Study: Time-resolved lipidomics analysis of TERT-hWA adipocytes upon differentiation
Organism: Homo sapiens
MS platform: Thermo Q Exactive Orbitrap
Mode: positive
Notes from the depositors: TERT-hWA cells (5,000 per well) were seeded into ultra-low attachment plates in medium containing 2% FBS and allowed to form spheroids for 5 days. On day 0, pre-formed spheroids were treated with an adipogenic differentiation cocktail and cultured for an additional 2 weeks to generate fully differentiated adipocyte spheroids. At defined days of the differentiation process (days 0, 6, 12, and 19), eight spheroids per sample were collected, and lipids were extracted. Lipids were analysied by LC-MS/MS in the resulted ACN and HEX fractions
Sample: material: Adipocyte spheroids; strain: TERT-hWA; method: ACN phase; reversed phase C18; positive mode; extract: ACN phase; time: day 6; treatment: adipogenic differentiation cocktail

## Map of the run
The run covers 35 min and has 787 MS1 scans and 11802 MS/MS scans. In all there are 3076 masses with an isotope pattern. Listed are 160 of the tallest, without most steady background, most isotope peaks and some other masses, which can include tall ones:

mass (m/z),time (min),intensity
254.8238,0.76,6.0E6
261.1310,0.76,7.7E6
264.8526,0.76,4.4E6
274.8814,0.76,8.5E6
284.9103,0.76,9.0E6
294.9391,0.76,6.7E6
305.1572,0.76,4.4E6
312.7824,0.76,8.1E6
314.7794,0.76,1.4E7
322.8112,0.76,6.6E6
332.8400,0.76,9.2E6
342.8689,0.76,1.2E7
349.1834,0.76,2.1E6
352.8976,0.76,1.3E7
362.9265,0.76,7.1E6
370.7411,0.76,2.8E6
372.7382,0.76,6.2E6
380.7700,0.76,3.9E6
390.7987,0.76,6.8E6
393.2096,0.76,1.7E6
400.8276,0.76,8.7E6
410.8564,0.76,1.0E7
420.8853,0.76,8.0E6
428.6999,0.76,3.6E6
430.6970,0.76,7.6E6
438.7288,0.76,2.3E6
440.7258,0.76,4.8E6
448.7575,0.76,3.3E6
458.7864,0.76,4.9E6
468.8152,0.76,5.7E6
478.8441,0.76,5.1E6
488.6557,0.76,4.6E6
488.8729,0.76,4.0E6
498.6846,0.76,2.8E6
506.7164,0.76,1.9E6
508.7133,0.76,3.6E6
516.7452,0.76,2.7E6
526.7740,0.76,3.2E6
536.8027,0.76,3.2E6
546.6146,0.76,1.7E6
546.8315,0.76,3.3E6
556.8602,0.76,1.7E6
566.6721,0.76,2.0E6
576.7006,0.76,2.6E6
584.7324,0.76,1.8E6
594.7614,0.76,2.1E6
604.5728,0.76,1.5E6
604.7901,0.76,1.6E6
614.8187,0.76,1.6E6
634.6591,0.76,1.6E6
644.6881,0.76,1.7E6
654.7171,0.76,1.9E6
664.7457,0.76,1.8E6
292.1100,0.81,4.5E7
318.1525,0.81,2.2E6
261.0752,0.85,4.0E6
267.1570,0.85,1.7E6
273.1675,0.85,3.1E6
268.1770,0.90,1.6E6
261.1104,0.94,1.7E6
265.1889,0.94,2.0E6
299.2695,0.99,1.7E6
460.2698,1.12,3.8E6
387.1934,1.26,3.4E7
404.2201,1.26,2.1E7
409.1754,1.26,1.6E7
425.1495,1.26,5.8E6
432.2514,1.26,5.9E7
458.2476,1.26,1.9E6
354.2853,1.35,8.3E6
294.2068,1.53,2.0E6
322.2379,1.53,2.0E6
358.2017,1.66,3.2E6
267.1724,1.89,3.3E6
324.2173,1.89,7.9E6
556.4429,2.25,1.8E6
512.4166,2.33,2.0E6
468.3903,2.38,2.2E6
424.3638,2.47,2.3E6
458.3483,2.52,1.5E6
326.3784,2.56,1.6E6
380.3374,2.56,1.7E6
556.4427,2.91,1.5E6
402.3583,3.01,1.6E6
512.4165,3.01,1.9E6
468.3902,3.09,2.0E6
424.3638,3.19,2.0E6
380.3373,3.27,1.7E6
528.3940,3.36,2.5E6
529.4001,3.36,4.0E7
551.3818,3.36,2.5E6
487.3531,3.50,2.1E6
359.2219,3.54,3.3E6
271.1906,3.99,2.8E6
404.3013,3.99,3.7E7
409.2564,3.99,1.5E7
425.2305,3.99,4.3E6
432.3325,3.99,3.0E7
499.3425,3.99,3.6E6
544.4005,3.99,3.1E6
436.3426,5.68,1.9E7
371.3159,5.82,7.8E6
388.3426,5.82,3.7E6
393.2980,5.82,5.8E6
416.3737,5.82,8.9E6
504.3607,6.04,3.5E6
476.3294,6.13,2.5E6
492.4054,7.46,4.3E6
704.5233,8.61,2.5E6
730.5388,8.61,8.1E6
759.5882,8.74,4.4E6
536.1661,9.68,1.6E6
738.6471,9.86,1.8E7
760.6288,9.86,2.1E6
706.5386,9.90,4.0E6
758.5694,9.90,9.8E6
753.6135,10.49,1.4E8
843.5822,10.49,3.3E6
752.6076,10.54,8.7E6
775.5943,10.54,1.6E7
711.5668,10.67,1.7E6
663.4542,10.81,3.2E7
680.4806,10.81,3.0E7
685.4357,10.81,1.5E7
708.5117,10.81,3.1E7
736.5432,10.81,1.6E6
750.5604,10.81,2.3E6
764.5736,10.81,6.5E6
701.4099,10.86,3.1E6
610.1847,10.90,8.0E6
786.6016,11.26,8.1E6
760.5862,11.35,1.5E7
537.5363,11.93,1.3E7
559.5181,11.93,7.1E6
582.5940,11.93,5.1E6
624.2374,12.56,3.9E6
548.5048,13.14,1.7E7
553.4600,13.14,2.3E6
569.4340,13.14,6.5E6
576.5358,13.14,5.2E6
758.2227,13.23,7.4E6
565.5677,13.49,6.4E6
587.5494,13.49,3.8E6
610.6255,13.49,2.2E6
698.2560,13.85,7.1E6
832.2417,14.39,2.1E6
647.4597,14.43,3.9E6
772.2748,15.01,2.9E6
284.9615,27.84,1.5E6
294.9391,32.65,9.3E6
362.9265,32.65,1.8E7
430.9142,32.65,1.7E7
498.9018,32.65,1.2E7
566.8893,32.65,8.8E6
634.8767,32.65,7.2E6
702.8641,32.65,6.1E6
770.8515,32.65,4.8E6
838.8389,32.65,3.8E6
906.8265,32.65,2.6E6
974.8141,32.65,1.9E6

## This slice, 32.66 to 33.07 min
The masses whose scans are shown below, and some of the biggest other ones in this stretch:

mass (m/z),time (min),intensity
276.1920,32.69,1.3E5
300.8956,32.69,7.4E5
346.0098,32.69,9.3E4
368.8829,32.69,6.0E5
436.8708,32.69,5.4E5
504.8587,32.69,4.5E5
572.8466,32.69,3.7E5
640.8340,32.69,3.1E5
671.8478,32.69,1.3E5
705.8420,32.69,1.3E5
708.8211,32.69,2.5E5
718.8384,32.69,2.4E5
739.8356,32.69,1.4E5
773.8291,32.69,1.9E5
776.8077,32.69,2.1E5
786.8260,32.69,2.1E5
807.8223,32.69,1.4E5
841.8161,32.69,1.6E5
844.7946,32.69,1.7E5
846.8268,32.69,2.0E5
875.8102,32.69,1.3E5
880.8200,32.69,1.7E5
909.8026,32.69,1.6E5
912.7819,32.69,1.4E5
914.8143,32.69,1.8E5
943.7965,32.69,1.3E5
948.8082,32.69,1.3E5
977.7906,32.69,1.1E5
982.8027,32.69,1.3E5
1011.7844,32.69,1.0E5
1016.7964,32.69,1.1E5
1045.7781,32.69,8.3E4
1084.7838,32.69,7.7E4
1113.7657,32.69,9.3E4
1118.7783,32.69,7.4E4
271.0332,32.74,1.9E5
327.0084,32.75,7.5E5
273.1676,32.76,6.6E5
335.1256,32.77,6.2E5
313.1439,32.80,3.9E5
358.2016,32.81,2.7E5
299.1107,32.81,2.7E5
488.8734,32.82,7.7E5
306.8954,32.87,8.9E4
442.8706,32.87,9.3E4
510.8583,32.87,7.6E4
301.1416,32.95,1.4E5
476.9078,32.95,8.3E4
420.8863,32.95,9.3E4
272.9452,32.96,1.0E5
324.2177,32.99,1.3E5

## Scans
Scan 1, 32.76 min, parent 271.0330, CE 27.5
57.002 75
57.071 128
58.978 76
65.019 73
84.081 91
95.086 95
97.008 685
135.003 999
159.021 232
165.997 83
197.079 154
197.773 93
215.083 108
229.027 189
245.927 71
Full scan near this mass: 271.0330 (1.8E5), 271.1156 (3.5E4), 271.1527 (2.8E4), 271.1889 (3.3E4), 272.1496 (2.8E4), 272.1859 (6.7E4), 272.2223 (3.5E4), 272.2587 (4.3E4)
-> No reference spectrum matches. Formula: undetermined. The spectrum may be mixed.

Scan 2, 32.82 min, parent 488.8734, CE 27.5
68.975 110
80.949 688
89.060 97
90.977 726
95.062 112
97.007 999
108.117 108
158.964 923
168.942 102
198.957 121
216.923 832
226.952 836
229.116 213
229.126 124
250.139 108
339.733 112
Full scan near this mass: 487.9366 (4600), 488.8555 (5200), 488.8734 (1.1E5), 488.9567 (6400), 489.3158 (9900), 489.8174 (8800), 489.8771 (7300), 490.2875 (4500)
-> Likely inorganic or metal-containing ion. Confidence 0.80.

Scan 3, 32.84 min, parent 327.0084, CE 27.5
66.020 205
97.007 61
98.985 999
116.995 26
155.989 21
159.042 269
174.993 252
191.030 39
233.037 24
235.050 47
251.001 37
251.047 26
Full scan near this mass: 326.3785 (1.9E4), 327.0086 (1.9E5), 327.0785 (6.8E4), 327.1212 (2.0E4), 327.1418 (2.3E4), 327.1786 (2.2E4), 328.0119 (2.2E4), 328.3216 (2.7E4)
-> Ion formula probably C9H19Cl3O4P+.

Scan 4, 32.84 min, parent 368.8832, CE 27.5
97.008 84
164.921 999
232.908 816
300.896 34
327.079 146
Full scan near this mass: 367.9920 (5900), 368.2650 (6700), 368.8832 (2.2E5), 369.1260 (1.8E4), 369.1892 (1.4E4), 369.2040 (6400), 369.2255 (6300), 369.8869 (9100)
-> Likely inorganic or metal-containing ion. Confidence 0.80.

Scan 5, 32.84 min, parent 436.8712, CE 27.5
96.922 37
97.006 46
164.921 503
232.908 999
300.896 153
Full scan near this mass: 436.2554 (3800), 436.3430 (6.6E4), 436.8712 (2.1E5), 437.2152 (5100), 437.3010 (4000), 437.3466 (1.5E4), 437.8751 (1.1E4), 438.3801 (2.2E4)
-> Likely inorganic or metal-containing ion. Confidence 0.80.

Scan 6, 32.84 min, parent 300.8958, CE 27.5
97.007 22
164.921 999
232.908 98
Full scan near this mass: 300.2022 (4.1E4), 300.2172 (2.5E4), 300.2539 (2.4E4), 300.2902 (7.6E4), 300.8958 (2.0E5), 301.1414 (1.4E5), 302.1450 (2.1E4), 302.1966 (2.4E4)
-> Likely inorganic or metal-containing ion. Confidence 0.80. The spectrum may be mixed.

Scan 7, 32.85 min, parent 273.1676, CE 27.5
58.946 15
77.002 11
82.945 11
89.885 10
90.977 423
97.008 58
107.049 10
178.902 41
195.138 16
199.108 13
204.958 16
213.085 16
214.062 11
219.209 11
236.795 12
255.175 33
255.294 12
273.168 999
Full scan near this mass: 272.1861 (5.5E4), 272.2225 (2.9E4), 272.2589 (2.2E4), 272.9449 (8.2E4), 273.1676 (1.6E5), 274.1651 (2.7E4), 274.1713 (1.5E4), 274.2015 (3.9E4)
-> Likely inorganic or metal-containing ion. A better scan would help confirm this. Confidence 0.78.

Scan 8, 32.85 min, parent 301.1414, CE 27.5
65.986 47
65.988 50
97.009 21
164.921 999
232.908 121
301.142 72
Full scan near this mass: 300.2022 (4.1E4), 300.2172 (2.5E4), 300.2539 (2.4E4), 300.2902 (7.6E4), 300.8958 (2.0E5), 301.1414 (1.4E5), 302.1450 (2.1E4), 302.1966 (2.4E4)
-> The ion is C16H22NaO4+. This ion alone may not settle the call. Much of the strong signal is not assigned to this ion. The spectrum may be mixed.

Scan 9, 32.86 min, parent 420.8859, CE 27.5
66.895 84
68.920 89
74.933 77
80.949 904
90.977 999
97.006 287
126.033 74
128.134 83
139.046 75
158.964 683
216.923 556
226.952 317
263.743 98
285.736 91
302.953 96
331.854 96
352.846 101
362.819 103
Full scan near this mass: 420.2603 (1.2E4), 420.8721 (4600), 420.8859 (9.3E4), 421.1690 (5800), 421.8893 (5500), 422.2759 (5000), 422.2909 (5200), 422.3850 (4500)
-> Likely inorganic or metal-containing ion. Confidence 0.80.

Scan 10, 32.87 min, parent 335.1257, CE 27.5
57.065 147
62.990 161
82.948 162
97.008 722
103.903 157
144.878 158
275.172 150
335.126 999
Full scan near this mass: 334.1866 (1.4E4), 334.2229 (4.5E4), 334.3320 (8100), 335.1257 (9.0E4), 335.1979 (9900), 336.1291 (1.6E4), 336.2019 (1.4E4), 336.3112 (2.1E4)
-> The ion is C19H20NaO4+. This ion alone may not settle the call. Much of the strong signal is not assigned to this ion.

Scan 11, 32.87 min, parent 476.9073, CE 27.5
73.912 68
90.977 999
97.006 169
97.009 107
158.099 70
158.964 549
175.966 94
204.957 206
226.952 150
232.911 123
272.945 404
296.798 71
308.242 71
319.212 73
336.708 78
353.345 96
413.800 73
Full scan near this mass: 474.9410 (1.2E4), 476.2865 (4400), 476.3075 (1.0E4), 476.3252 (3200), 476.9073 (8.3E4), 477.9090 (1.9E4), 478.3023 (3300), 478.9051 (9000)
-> Likely inorganic or metal-containing ion. Confidence 0.80.

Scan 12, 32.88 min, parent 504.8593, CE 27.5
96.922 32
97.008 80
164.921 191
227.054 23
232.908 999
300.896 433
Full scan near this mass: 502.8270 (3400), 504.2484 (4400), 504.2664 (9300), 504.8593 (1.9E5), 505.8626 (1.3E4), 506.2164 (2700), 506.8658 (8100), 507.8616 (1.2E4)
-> Likely inorganic or metal-containing ion. Confidence 0.80.

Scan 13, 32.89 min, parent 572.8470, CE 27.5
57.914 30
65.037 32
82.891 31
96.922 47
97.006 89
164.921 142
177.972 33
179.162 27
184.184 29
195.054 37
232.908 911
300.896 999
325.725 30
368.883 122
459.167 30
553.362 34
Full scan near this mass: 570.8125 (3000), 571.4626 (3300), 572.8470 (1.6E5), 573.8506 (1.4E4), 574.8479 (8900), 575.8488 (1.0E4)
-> Likely inorganic or metal-containing ion. Confidence 0.80.

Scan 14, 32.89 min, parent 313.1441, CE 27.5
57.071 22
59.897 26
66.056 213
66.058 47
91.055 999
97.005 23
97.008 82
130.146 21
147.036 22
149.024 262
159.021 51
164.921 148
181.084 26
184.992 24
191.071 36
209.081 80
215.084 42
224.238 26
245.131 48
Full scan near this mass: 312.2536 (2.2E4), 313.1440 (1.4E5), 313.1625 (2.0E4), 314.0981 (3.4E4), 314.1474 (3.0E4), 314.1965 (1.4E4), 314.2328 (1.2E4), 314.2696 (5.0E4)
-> Likely Benzyl butyl phthalate, CCCCOC(=O)c1ccccc1C(=O)OCc1ccccc1 or a close isomer (C19H20O4, [M+H]+). A better scan would help confirm this. Confidence 0.77.
Assigned peaks: 91.055 C7H7+ | 149.024 C8H5O3+ | 209.081 C11H13O4+

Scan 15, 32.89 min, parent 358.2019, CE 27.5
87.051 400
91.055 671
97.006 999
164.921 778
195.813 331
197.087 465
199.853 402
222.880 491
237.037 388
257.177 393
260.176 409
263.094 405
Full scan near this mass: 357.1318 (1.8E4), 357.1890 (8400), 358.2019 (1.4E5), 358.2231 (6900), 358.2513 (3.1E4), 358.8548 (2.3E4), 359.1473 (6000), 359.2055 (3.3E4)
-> Ion formula probably C21H28NO4+. A better scan would help confirm this. Much of the strong signal is not assigned to this ion.

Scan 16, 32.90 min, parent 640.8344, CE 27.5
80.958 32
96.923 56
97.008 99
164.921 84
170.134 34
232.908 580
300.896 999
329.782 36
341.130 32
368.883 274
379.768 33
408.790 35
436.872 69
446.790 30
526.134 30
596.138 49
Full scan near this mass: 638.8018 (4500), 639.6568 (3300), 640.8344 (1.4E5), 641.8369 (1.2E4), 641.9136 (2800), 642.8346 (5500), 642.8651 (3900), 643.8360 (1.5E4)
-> Likely inorganic or metal-containing ion. Confidence 0.80.

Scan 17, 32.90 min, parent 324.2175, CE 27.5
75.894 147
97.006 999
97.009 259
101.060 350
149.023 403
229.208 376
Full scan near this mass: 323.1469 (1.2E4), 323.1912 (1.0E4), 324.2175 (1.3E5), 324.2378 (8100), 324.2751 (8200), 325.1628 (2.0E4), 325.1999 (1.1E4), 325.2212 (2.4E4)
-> The ion is C18H30NO4+. A better scan would help confirm this. Much of the strong signal is not assigned to this ion.

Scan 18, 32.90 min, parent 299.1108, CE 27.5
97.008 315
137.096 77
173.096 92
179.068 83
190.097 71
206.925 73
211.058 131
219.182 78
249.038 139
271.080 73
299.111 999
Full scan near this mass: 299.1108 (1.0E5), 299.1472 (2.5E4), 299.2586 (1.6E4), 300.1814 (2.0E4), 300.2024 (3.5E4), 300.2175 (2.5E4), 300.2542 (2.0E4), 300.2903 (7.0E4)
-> Ion formula probably C12H20NaO7+. A better scan would help confirm this. The spectrum may be mixed.

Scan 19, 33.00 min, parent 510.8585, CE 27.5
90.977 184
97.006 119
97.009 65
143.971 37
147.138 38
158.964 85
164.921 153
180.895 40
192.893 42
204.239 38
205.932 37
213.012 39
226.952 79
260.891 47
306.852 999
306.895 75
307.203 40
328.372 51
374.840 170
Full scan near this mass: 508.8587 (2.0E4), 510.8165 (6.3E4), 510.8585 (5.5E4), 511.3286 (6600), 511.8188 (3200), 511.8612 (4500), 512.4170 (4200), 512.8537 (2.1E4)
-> Likely inorganic or metal-containing ion. Confidence 0.80. The spectrum may be mixed.

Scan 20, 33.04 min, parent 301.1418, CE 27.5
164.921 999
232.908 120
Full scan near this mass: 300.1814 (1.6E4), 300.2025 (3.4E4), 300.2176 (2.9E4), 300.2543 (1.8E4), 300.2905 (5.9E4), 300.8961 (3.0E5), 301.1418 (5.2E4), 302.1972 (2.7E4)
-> Ion formula probably C16H22NaO4+. This ion alone may not settle the call. Much of the strong signal is not assigned to this ion. The spectrum may be mixed.

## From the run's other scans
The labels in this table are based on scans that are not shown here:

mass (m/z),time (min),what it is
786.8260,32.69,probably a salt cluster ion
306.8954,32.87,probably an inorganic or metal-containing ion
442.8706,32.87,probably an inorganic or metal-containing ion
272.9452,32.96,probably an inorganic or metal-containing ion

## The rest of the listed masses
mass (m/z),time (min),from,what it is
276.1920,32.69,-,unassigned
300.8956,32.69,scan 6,probably an inorganic or metal-containing ion
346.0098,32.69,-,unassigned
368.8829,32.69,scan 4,probably an inorganic or metal-containing ion
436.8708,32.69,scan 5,probably an inorganic or metal-containing ion
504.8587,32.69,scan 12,probably an inorganic or metal-containing ion
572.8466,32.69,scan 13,probably an inorganic or metal-containing ion
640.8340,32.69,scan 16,probably an inorganic or metal-containing ion
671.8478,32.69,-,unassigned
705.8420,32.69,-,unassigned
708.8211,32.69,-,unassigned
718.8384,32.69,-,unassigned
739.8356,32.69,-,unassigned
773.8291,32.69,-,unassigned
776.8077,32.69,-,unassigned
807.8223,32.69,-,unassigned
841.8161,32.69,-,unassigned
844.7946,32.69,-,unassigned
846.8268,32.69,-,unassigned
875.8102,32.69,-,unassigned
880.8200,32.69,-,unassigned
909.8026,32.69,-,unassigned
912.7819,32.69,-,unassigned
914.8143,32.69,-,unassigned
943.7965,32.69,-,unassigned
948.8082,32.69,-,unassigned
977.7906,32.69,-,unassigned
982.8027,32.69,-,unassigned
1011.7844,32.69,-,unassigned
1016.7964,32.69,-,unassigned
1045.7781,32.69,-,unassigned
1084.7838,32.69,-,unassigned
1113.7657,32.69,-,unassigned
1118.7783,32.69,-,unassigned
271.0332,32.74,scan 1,unassigned
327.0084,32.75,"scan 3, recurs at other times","tentatively C9H19Cl3O4P+ (perhaps background, or a peak's tail)"
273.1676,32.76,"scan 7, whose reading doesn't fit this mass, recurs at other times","unassigned (perhaps background, or a peak's tail)"
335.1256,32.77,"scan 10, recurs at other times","probably C19H20NaO4+ (the spectrum may be mixed) (perhaps background, or a peak's tail)"
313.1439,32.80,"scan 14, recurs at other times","likely Benzyl butyl phthalate or an isomer, C19H20O4 [M+H]+, usually a lab contaminant (perhaps background, or a peak's tail)"
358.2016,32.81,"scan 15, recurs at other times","tentatively C21H28NO4+ (the spectrum may be mixed) (perhaps background, or a peak's tail)"
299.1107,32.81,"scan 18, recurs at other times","tentatively C12H20NaO7+ (the spectrum may be mixed) (perhaps background, or a peak's tail)"
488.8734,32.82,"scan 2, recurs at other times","probably an inorganic or metal-containing ion (perhaps background, or a peak's tail)"
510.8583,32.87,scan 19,probably an inorganic or metal-containing ion
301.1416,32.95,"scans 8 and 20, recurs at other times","probably C16H22NaO4+ (the spectrum may be mixed) (perhaps background, or a peak's tail)"
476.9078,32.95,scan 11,probably an inorganic or metal-containing ion
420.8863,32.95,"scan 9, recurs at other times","probably an inorganic or metal-containing ion (perhaps background, or a peak's tail)"
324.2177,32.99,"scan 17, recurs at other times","probably C18H30NO4+ (the spectrum may be mixed) (perhaps background, or a peak's tail)"